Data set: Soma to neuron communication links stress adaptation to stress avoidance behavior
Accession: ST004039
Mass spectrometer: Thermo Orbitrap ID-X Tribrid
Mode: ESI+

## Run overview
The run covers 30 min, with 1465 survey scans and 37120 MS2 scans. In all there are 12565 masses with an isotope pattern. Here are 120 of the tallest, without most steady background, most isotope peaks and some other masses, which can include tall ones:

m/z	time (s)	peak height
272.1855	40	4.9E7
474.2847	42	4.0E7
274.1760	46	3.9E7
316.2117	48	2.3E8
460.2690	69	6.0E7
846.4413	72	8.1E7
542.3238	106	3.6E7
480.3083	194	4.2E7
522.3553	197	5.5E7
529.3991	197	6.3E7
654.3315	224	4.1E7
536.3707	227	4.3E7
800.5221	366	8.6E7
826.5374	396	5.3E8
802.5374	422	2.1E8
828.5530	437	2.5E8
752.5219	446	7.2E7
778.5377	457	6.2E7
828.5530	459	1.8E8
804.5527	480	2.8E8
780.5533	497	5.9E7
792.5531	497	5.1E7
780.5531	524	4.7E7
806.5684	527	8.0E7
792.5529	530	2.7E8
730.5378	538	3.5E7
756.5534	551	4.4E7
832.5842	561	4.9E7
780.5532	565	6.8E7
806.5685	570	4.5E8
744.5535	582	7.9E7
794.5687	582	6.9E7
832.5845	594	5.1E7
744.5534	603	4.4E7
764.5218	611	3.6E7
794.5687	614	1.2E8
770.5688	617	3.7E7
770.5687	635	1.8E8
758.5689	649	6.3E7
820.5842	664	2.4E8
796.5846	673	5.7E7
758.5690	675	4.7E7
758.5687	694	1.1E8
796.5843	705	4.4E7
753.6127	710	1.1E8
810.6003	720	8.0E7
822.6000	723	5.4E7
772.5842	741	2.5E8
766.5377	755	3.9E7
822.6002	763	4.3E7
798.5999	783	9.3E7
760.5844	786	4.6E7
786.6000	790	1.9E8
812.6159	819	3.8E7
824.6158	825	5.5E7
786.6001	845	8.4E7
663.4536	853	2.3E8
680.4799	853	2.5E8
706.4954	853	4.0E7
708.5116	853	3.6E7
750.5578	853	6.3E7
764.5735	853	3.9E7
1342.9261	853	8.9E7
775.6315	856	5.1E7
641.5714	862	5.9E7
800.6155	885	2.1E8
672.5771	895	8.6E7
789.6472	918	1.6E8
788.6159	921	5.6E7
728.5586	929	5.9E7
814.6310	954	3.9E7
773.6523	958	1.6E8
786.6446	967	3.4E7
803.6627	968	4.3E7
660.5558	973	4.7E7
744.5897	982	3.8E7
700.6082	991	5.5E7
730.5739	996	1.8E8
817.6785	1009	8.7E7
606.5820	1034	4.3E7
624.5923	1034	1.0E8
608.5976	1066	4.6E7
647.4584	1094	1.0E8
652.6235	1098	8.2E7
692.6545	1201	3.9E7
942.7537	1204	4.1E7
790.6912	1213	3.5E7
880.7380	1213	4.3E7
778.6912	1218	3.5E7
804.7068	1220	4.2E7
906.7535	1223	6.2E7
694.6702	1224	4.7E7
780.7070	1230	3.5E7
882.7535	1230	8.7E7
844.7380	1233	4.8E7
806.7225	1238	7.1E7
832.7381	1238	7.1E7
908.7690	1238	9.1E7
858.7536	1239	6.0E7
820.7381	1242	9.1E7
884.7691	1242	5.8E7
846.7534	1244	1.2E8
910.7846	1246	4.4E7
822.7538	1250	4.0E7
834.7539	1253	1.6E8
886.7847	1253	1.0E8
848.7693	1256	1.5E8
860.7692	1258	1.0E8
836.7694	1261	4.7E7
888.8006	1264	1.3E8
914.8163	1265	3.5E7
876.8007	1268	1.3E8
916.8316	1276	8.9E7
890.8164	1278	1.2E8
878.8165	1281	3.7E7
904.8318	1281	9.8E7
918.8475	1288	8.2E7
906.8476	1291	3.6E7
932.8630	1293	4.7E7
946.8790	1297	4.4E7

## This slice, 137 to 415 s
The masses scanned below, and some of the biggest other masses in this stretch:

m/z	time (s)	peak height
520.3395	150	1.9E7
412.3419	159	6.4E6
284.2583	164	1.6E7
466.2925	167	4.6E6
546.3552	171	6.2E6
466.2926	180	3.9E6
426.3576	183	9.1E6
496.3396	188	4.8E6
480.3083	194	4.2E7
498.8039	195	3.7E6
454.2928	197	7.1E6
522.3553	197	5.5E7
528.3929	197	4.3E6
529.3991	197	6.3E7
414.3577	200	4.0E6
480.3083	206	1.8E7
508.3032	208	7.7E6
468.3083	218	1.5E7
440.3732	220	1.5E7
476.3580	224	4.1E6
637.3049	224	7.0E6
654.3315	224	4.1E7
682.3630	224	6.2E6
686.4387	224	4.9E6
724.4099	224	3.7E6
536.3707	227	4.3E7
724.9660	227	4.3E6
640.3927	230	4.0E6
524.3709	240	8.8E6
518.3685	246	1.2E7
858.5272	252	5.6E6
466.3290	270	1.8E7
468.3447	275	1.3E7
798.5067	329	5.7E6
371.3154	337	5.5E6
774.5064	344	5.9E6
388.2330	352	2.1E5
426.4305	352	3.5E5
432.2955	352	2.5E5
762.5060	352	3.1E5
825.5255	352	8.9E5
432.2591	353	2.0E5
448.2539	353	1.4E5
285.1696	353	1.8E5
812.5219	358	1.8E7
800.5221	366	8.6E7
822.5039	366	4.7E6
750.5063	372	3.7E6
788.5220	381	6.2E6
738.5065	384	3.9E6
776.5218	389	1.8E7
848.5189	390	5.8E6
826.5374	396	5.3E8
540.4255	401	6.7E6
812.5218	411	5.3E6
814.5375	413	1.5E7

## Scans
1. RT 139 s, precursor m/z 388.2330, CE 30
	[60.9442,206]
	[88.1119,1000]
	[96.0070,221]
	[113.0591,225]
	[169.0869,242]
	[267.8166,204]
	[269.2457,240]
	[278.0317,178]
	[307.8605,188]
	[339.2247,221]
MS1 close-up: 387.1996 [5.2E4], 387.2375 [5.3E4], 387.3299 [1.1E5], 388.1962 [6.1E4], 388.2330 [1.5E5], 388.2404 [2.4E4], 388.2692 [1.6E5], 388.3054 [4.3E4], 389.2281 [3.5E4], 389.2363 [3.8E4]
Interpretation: Ion formula probably C19H34NO7+. Another ion of the same compound would help confirm this. The spectrum may be mixed.

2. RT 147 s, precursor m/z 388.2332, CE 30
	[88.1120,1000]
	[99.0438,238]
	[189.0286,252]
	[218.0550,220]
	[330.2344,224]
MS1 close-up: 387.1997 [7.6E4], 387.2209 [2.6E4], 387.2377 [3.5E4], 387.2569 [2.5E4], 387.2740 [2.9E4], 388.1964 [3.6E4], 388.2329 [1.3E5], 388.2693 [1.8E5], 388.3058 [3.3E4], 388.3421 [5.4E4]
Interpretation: By mass alone: 99.0438 C5H7O2+, 88.1120 C5H14N+. Formula: undetermined. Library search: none. The spectrum may be mixed.

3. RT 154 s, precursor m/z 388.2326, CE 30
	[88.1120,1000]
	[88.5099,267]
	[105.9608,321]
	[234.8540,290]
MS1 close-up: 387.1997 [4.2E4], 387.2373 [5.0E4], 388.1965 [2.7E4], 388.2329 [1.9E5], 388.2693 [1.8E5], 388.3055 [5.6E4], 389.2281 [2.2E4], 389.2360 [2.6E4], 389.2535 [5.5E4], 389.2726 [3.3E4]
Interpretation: Ion formula probably C19H34NO7+. Another ion of the same compound would help confirm this. Confidence 0.79. The spectrum may be mixed.
Fragment ions:
  m/z 88.1120 C5H14N+

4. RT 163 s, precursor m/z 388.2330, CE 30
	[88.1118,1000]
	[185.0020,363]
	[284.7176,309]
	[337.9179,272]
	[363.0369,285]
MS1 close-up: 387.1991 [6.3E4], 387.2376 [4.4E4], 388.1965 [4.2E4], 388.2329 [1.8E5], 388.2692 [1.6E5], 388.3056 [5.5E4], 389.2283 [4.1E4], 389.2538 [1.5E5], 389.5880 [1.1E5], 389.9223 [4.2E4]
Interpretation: Ion formula probably C19H34NO7+. Another ion of the same compound would help confirm this. Some main peaks are unassigned, so the spectrum may be mixed. The spectrum may be mixed.

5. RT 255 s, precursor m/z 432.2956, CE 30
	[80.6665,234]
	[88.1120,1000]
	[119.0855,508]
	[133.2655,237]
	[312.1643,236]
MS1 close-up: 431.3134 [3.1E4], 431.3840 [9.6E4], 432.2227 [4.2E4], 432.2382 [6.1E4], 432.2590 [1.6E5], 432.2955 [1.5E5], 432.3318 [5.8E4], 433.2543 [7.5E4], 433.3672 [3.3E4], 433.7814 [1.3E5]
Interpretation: Ion formula probably C22H42NO7+. A better scan would help confirm this. Confidence 0.71. The spectrum may be mixed.
Fragment ions:
  m/z 88.1120 C5H14N+
  m/z 119.0855 C9H11+

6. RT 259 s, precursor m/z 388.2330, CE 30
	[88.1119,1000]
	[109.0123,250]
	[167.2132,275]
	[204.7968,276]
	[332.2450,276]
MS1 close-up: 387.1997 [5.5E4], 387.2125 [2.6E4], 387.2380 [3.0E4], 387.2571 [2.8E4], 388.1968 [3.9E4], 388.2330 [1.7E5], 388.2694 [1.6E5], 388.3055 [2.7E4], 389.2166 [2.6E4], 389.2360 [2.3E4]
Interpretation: Ion formula probably C19H34NO7+. Another ion of the same compound would help confirm this. Confidence 0.64. The spectrum may be mixed.
Fragment ions:
  m/z 88.1119 C5H14N+
  m/z 109.0123 C2H5O5+

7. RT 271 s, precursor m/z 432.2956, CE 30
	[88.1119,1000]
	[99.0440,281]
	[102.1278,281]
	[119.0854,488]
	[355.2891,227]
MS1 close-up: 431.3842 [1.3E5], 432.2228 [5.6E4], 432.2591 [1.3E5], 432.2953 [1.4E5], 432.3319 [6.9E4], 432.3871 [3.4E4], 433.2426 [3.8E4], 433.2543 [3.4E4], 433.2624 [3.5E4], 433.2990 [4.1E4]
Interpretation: Ion formula probably C22H42NO7+. A better scan would help confirm this. Confidence 0.84. The spectrum may be mixed.
Fragment ions:
  m/z 88.1119 C5H14N+
  m/z 99.0440 C5H7O2+
  m/z 102.1278 C6H16N+
  m/z 119.0854 C9H11+

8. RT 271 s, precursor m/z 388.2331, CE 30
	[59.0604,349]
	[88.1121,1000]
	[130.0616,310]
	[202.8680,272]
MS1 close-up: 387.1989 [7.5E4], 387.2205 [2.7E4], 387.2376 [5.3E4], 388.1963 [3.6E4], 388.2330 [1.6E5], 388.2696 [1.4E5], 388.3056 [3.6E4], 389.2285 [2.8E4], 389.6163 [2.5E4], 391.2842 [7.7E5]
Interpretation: Ion formula probably C19H34NO7+. Another ion of the same compound would help confirm this. Confidence 0.50. The spectrum may be mixed.
Fragment ions:
  m/z 88.1121 C5H14N+

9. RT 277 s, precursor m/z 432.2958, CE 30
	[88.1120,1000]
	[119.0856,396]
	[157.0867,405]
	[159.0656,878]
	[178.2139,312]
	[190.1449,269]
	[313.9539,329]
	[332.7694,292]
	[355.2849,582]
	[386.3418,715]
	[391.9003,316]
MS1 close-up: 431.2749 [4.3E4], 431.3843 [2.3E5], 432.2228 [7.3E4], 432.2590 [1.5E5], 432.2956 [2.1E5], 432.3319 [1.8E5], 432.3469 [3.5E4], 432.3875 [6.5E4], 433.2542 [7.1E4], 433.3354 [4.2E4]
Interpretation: Ion formula probably C22H42NO7+. A better scan would help confirm this. The spectrum may be mixed.

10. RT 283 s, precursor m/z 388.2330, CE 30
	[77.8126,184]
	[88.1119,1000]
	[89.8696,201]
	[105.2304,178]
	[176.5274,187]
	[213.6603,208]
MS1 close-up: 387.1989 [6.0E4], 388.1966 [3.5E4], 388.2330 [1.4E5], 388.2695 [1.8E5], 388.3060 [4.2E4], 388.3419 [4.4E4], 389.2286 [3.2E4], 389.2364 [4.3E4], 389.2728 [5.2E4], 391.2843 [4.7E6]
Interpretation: Ion formula probably C19H34NO7+. Another ion of the same compound would help confirm this. Confidence 0.59. The spectrum may be mixed.
Fragment ions:
  m/z 88.1119 C5H14N+

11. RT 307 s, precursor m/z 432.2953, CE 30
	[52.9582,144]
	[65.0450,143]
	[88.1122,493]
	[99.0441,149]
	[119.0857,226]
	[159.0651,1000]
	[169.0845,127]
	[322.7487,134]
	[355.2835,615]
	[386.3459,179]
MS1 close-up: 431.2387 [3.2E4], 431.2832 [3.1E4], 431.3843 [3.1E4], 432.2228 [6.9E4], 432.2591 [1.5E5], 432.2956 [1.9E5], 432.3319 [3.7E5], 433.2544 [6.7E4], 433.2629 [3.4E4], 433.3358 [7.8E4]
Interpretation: Tentative formulas, best first: C22H42NO7+, score 0.83. Assuming C22H42NO7+: fragments: 355.2835 C21H39O4+, 169.0845 C9H13O3+, 159.0651 C7H11O4+, 119.0857 C9H11+, 99.0441 C5H7O2+. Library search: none. The spectrum may be mixed.

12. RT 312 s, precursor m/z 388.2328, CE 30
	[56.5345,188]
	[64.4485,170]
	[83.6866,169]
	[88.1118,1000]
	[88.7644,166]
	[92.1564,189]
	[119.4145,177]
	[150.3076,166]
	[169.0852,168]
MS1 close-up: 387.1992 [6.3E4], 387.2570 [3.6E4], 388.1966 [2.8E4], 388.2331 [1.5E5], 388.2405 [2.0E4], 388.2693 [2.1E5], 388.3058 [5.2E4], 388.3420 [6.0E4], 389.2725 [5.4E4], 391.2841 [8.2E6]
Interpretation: Ion formula probably C19H34NO7+. A better scan would help confirm this. Some main peaks are unassigned, so the spectrum may be mixed. The spectrum may be mixed.

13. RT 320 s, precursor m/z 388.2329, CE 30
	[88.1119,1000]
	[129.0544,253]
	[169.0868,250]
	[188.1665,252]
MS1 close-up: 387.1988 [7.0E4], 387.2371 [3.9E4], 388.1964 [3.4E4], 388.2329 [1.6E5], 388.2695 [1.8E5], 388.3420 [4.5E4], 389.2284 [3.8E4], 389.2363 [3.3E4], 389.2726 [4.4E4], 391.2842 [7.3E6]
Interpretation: Ion formula probably C19H34NO7+. A better scan would help confirm this. Confidence 0.75. The spectrum may be mixed.
Fragment ions:
  m/z 88.1119 C5H14N+
  m/z 129.0544 C6H9O3+

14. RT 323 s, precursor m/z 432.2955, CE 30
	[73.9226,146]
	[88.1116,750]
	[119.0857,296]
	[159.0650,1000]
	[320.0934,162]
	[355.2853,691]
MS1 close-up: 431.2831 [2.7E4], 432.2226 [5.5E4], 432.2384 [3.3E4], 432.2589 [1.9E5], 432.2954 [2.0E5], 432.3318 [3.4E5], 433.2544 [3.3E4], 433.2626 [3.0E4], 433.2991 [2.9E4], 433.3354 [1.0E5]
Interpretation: Ion formula probably C22H42NO7+. A better scan would help confirm this. Confidence 0.71. The spectrum may be mixed.
Fragment ions:
  m/z 88.1116 C5H14N+
  m/z 119.0857 C9H11+
  m/z 159.0650 C7H11O4+

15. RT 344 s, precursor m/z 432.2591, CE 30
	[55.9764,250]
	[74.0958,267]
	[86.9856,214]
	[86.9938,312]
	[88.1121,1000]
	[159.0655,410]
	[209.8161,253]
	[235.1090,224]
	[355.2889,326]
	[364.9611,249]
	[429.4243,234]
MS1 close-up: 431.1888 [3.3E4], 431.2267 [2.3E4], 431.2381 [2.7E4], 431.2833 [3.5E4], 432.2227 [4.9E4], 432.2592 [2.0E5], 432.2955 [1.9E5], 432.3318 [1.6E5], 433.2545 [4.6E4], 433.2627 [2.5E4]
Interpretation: By mass alone: 88.1121 C5H14N+, 74.0958 C4H12N+. Formula: undetermined. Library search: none. The spectrum may be mixed.

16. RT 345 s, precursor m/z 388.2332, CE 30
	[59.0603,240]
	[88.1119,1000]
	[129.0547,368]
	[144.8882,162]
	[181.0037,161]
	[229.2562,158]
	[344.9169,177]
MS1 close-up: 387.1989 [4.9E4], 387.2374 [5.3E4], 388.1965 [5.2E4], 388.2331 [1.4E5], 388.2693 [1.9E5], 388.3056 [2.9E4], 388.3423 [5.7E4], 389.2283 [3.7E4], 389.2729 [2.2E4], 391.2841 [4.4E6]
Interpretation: Ion formula probably C19H34NO7+. A better scan would help confirm this. Confidence 0.85. The spectrum may be mixed.
Fragment ions:
  m/z 88.1119 C5H14N+
  m/z 129.0547 C6H9O3+

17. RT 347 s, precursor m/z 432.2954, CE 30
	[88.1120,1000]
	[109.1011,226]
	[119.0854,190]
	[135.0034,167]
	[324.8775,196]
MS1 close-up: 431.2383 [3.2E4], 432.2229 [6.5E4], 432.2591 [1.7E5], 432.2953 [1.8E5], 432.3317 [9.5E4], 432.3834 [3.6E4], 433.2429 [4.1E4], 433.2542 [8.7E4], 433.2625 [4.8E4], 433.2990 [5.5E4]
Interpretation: Ion formula probably C22H42NO7+. A better scan would help confirm this. Confidence 0.71. The spectrum may be mixed.
Fragment ions:
  m/z 88.1120 C5H14N+
  m/z 109.1011 C8H13+
  m/z 119.0854 C9H11+

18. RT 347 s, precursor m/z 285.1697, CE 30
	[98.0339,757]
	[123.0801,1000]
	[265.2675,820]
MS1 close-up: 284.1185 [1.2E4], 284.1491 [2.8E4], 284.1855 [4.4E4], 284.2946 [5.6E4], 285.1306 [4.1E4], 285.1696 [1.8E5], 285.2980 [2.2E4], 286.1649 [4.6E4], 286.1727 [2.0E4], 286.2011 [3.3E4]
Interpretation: Ion formula probably C15H25O5+. Another ion of the same compound would help confirm this.

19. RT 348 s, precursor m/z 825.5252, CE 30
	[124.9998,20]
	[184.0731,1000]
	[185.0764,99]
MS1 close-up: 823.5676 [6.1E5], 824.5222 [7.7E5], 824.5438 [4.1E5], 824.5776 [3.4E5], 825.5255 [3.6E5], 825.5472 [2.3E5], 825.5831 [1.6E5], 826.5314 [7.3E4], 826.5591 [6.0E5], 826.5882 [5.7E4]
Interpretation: Ion formula probably C46H76NNaO8P+. Confidence 0.80. Likely class: Glycerophospholipids. The selected precursor is its M+1 isotope peak. The spectrum may be mixed.

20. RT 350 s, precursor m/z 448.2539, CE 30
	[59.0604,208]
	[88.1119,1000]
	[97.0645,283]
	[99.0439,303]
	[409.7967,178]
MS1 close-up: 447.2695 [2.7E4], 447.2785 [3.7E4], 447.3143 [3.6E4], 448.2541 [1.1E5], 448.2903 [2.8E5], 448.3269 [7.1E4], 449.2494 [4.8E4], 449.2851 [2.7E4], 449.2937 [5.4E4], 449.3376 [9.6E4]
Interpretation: Ion formula probably C21H38NO9+. A better scan would help confirm this. Confidence 0.83. The spectrum may be mixed.
Fragment ions:
  m/z 88.1119 C5H14N+
  m/z 97.0645 C6H9O+
  m/z 99.0439 C5H7O2+

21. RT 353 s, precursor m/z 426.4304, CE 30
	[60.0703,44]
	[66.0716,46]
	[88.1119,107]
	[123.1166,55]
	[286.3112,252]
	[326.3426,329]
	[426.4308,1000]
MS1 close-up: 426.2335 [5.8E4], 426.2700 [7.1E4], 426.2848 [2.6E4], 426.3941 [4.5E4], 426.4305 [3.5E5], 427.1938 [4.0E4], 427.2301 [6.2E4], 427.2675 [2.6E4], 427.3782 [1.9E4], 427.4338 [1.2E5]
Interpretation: Ion formula probably C27H56NO2+.

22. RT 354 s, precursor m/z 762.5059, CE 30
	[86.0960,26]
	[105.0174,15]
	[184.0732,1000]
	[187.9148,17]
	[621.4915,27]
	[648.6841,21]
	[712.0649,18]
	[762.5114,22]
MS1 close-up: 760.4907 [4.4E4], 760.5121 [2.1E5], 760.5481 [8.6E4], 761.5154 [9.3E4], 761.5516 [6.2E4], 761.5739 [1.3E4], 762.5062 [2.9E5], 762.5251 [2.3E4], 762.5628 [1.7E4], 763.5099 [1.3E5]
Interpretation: Ion formula probably C41H74NNaO8P+. Confidence 0.78. Likely class: Glycerophospholipids.

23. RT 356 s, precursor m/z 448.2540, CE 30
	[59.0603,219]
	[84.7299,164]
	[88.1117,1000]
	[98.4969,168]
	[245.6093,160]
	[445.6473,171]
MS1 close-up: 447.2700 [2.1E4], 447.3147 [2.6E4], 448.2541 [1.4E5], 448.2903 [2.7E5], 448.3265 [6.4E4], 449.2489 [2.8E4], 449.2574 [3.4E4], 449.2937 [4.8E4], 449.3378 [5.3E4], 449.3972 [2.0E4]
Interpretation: Ion formula probably C21H38NO9+. A better scan would help confirm this. Confidence 0.83. The spectrum may be mixed.
Fragment ions:
  m/z 88.1117 C5H14N+

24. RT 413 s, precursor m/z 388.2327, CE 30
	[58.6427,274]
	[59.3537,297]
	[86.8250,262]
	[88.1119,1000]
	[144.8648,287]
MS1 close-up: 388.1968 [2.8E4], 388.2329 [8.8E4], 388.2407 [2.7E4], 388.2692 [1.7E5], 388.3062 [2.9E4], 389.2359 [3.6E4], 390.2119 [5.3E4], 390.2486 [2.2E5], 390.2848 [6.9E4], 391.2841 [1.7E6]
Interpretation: Ion formula probably C19H34NO7+. A better scan would help confirm this. Some main peaks are unassigned, so the spectrum may be mixed. The spectrum may be mixed.

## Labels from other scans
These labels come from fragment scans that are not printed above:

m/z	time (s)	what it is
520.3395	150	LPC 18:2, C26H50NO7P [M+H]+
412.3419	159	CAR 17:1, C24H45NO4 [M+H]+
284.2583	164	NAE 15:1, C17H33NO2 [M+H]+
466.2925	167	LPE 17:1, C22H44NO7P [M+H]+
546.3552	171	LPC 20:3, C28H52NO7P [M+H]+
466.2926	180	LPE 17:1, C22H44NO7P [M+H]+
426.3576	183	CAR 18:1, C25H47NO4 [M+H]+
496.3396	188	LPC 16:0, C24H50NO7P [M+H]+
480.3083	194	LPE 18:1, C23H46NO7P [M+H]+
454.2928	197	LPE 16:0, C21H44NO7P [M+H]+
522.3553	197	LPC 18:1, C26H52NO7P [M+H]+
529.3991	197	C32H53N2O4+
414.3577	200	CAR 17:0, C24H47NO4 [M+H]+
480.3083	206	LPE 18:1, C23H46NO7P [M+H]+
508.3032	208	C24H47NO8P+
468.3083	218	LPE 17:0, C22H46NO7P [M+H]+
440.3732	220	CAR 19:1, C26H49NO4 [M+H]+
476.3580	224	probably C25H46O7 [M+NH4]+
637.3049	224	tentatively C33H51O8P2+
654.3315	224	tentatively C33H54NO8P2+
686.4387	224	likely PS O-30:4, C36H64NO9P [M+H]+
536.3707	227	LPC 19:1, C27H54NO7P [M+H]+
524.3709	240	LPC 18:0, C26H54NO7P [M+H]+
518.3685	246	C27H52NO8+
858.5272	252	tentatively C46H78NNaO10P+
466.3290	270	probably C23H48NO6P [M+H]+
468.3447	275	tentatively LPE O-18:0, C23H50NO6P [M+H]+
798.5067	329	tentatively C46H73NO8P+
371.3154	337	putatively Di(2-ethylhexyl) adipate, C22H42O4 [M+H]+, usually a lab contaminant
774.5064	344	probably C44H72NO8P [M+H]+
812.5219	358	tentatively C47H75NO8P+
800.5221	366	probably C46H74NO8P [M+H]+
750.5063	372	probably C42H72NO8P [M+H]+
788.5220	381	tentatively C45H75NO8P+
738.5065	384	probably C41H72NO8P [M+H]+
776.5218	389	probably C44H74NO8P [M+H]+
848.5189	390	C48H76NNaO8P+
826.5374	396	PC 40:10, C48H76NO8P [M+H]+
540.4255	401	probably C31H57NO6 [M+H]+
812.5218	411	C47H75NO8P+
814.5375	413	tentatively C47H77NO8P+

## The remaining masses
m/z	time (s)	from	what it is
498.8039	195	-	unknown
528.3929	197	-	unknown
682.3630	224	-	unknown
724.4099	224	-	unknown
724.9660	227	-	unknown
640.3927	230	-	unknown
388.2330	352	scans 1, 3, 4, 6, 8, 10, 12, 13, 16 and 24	tentatively C19H34NO7+ (the spectrum may be mixed)
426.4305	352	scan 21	tentatively C27H56NO2+
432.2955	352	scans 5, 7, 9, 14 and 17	tentatively C22H42NO7+ (the spectrum may be mixed)
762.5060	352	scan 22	tentatively C41H74NNaO8P+
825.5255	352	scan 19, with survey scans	probably an isotope peak of 824.5221
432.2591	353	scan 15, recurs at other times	unknown (perhaps background, or a peak's tail)
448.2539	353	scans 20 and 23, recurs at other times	tentatively C21H38NO9+ (the spectrum may be mixed) (perhaps background, or a peak's tail)
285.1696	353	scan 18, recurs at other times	tentatively C15H25O5+ (perhaps background, or a peak's tail)
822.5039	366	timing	probably [M+Na]+ of the molecule that gives 800.5221 (C46H74NO8P)

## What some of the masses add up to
- At 366 s, 2 masses probably come from one molecule, C46H74NO8P: 800.5221 [M+H]+ and 822.5039 [M+Na]+.